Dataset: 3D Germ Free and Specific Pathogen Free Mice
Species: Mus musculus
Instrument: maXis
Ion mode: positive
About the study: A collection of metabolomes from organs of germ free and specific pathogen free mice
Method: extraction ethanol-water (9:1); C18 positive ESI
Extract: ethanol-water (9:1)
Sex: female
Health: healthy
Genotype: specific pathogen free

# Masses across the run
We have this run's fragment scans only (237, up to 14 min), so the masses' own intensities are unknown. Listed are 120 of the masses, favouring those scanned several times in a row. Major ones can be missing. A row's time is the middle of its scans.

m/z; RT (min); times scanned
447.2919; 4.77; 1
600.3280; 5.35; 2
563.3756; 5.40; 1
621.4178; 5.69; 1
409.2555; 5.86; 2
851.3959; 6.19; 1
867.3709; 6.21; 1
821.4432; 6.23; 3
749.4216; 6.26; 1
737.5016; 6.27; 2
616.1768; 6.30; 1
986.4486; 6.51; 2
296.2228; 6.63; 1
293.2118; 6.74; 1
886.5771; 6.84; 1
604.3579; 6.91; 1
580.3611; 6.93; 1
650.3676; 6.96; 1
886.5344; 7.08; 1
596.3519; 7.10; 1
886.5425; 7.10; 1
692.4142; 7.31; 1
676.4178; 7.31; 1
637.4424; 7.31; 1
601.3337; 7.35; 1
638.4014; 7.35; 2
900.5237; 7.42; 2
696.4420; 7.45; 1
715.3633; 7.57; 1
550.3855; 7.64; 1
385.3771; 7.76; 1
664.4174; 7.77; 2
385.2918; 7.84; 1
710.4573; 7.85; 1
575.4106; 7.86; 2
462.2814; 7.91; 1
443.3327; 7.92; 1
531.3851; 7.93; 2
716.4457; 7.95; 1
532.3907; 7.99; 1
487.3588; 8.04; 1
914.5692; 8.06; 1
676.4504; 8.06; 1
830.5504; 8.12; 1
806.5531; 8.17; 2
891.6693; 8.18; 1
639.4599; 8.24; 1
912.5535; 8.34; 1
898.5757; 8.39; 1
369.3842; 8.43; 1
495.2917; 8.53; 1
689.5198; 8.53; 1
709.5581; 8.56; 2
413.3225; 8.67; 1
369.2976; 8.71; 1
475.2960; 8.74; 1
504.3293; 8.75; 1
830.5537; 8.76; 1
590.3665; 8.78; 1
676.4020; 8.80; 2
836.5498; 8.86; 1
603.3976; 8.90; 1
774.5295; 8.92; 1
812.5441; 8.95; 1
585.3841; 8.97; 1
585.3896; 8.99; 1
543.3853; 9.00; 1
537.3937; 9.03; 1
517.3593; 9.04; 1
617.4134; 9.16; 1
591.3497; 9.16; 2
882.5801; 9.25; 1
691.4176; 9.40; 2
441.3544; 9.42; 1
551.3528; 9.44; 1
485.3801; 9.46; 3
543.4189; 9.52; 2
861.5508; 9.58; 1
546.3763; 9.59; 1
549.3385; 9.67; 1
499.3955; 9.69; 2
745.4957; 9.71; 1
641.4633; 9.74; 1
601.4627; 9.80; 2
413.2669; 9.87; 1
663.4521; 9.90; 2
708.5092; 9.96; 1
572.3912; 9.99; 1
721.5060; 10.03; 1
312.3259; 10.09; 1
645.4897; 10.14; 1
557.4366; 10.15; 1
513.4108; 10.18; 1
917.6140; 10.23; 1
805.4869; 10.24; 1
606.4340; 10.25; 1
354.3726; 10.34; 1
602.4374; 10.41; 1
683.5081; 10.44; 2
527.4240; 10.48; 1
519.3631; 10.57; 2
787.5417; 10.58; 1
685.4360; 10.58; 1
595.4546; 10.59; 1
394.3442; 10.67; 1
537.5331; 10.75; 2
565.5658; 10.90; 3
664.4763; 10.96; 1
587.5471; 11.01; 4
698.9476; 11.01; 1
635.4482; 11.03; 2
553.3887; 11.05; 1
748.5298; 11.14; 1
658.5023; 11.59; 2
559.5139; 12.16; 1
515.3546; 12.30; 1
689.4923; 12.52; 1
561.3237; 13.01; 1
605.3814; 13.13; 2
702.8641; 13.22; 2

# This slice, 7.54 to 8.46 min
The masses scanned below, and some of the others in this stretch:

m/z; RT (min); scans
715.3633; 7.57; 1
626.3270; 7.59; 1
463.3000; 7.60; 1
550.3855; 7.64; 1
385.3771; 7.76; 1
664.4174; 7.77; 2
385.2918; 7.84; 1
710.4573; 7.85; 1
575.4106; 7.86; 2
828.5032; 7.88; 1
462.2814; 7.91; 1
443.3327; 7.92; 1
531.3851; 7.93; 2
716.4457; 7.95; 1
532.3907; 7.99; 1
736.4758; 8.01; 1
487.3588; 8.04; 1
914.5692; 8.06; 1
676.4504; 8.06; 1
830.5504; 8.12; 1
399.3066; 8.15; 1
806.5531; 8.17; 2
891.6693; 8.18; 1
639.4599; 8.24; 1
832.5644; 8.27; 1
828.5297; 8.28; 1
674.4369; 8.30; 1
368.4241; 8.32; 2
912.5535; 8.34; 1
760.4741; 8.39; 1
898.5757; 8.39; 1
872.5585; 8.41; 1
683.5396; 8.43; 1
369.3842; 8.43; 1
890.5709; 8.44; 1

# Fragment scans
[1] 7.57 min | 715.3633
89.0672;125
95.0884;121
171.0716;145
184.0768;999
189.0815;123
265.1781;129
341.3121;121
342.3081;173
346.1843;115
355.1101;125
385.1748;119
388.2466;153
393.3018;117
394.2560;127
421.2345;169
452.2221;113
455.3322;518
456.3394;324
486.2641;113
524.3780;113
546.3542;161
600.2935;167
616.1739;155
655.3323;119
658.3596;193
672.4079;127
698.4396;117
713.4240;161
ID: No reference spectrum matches. Formula: undetermined.

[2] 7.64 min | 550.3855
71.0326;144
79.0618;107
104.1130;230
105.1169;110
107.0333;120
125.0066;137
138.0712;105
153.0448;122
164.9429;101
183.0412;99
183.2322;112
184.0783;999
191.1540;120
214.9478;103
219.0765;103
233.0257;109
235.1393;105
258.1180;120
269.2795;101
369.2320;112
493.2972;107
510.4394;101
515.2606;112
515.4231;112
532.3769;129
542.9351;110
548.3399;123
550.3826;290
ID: Composition C28H57NO7P+; not identified further. Some main peaks are unassigned, so the spectrum may be mixed.

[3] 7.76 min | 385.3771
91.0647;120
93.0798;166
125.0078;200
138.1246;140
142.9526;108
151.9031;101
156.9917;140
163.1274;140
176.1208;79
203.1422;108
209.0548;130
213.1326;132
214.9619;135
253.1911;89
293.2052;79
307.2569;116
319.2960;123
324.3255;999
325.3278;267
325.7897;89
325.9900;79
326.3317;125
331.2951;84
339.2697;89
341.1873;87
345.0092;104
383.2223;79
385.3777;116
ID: Ion formula probably C23H49N2O2+. This scan alone may not settle the call. Some main peaks are unassigned, so the spectrum may be mixed.

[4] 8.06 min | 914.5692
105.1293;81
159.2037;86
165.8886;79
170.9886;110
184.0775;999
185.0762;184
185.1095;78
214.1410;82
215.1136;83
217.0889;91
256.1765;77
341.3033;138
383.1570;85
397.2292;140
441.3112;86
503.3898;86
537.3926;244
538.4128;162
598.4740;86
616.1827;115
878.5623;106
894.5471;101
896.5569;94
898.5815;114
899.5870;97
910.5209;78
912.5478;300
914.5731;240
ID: Ion formula probably C48H85NO13P+. This scan alone may not settle the call.

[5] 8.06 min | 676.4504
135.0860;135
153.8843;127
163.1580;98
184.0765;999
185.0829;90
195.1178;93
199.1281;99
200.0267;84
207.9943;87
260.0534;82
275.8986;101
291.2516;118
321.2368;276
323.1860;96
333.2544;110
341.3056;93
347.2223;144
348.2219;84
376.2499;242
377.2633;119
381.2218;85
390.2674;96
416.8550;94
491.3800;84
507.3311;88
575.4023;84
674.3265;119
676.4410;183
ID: Ion formula probably C35H67NO9P+. This scan alone may not settle the call. Confidence 0.78.
Fragment ions: m/z 347.2223 C21H31O4+; m/z 341.3056 C21H41O3+; m/z 333.2544 C18H38O3P+; m/z 323.1860 C18H27O5+; m/z 291.2516 C16H35O4+; m/z 260.0534 C6H15NO8P+; m/z 195.1178 C15H15+

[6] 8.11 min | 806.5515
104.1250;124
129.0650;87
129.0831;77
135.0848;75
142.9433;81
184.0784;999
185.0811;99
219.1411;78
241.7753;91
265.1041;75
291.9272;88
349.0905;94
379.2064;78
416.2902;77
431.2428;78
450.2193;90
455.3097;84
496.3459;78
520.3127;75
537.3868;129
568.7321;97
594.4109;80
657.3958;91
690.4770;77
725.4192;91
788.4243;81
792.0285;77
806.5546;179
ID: Ion formula probably C42H81NO11P+. Some main peaks are unassigned, so the spectrum may be mixed.

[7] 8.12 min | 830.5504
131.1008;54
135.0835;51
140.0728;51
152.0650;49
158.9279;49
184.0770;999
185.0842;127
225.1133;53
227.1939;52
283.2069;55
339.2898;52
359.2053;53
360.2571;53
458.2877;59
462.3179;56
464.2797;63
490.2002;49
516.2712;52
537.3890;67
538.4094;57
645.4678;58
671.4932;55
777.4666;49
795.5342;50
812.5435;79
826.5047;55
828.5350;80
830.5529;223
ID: Ion formula probably C44H81NO11P+.

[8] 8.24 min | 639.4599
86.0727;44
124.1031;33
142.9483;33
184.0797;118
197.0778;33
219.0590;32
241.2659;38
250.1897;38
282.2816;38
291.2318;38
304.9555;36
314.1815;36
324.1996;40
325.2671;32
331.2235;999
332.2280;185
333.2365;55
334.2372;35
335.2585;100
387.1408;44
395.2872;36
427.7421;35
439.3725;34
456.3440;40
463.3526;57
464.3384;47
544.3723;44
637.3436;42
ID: Ion formula probably C38H64NaO6+. Confidence 0.58.
Fragment ions: m/z 463.3526 C30H48NaO2+; m/z 335.2585 C21H35O3+; m/z 331.2235 C19H32NaO3+

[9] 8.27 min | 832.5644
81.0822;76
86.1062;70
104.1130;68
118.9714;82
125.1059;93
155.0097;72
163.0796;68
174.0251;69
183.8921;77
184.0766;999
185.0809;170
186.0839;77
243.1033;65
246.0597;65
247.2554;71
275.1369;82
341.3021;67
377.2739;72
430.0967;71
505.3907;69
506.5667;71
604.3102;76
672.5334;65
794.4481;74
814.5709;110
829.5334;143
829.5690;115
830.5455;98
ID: Ion C44H83NO11P+, likely [M+H]+ of C44H82NO11P; structure open. This scan alone may not settle the call. Confidence 0.76.
Possible structures for C44H82NO11P [M+H]+ (probability): p-isopgf2-pc, CCCCCCCCCCCCCCCC(=O)OCC(COP(=O)([O-])OCC[N+](C)(C)C)OC(=O)CCCC=CCC1C(O)CC(O)C1C=CC(O)CCCCC: 0.15; other: 0.85
Fragment ions: m/z 672.5334 C38H75NO6P+; m/z 506.5667 C35H72N+; m/z 505.3907 C31H53O5+; m/z 246.0597 C9H12NO7+; m/z 174.0251 C2H8NO8+; m/z 155.0097 C3H8O5P+

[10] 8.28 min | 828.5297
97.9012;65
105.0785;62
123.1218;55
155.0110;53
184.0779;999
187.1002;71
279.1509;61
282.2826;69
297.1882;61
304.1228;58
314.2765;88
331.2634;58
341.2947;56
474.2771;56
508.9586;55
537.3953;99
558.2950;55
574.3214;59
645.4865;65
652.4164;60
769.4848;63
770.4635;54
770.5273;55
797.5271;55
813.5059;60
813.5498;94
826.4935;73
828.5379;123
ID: Ion formula probably C42H80NNaO11P+. Another ion of the same compound would help confirm this.

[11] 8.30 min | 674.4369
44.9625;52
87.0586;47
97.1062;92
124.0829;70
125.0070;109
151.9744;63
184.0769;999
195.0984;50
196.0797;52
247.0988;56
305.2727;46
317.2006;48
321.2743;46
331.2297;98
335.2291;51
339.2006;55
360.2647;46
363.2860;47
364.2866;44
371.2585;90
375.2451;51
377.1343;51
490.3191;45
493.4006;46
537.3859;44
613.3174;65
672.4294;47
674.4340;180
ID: Ion formula probably C35H65NO9P+. This scan alone may not settle the call.

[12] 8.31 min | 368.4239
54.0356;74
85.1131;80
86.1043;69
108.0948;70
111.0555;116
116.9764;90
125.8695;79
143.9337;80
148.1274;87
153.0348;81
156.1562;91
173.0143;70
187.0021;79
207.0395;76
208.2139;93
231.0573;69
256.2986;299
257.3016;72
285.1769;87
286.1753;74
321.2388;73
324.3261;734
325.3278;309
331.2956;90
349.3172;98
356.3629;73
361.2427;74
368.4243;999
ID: Ion formula probably C25H54N+.

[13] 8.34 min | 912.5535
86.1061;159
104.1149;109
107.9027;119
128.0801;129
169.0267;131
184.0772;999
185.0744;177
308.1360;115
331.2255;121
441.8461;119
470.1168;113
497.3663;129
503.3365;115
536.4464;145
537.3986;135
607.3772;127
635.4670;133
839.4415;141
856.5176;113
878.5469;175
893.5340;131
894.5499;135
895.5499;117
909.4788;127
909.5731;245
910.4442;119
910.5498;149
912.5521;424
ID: Ion formula probably C48H83NO13P+. This scan alone may not settle the call.

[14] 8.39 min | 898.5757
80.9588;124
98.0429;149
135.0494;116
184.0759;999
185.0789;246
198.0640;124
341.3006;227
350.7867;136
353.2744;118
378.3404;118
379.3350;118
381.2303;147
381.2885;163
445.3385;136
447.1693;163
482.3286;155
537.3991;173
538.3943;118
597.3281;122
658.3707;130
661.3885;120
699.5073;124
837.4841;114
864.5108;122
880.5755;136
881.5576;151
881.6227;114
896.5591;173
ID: Composition C48H85NO12P+; not identified further. This scan alone may not settle the call. Confidence 0.92.
Fragment ions: m/z 881.5576 C48H82O12P+ loss of NH3; m/z 658.3707 C33H57NO10P+; m/z 538.3943 C27H56NO9+; m/z 537.3991 C28H57O9+; m/z 482.3286 C30H44NO4+; m/z 447.1693 C27H28O4P+; m/z 381.2885 C22H39NO4+•; m/z 381.2303 C24H31NO3+•

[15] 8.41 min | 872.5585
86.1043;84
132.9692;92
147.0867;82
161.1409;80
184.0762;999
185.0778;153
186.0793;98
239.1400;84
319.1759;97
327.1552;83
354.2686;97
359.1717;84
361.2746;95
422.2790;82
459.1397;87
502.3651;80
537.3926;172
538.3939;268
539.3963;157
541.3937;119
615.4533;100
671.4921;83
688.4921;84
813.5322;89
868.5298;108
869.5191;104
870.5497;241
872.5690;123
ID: Ion formula probably C46H83NO12P+. This scan alone may not settle the call. Confidence 0.73.
Fragment ions: m/z 872.5690 C46H83NO12P+ (precursor); m/z 813.5322 C44H78O11P+ loss of C2H5NO; m/z 615.4533 C38H64O4P+; m/z 539.3963 C31H55O7+; m/z 538.3939 C27H56NO9+; m/z 537.3926 C28H58O7P+; m/z 502.3651 C27H53NO5P+; m/z 361.2746 C23H37O3+; m/z 359.1717 C17H27O8+; m/z 327.1552 C13H28O7P+; m/z 319.1759 C15H27O7+; m/z 239.1400 C10H24O4P+; m/z 132.9692 C3H2O4P+

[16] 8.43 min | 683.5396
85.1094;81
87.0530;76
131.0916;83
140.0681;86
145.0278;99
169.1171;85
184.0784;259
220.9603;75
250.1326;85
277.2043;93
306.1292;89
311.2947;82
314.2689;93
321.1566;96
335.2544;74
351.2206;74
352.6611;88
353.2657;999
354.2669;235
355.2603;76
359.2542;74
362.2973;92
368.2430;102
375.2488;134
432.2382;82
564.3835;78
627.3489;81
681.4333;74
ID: Ion formula probably C38H76NaO8+. This scan alone may not settle the call. Confidence 0.87.
Fragment ions: m/z 353.2657 C19H38NaO4+; m/z 335.2544 C19H36NaO3+; m/z 311.2947 C20H39O2+; m/z 145.0278 C9H5O2+

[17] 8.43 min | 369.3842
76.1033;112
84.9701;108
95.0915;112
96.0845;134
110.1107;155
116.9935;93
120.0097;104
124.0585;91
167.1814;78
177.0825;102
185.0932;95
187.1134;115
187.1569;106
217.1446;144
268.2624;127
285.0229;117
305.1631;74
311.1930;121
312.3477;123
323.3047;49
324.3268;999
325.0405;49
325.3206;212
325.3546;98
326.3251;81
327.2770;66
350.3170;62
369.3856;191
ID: Ion formula probably C23H49N2O+.

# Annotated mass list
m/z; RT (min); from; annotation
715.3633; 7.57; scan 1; unknown
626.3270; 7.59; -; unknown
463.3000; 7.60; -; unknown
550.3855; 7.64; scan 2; probably C28H57NO7P+ (the spectrum may be mixed)
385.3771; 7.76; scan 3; tentatively C23H49N2O2+ (the spectrum may be mixed)
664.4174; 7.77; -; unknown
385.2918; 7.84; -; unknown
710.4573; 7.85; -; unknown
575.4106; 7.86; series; probably an ethoxylated polymer, one of a series with steps of C2H4O
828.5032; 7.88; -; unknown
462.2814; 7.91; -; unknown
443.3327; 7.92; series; probably an ethoxylated polymer, one of a series with steps of C2H4O
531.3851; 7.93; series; probably an ethoxylated polymer, one of a series with steps of C2H4O
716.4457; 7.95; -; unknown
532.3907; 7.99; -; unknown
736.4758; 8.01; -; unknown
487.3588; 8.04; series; probably an ethoxylated polymer, one of a series with steps of C2H4O
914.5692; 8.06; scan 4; tentatively C48H85NO13P+
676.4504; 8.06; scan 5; tentatively C35H67NO9P+
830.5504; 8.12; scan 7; tentatively C44H81NO11P+
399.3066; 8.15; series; probably an ethoxylated polymer, one of a series with steps of C2H4O
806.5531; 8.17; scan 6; tentatively C42H81NO11P+ (the spectrum may be mixed)
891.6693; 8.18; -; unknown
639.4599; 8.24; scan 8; tentatively C38H64NaO6+
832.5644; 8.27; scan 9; probably C44H82NO11P [M+H]+
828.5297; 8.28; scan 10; tentatively C42H80NNaO11P+
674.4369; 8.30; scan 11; tentatively C35H65NO9P+
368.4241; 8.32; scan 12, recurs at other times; tentatively C25H54N+ (perhaps background, or a peak's tail)
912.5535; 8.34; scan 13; tentatively C48H83NO13P+
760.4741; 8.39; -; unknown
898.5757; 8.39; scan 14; probably C48H85NO12P+
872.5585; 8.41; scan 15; tentatively C46H83NO12P+
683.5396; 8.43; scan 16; tentatively C38H76NaO8+
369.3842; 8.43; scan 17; tentatively C23H49N2O+
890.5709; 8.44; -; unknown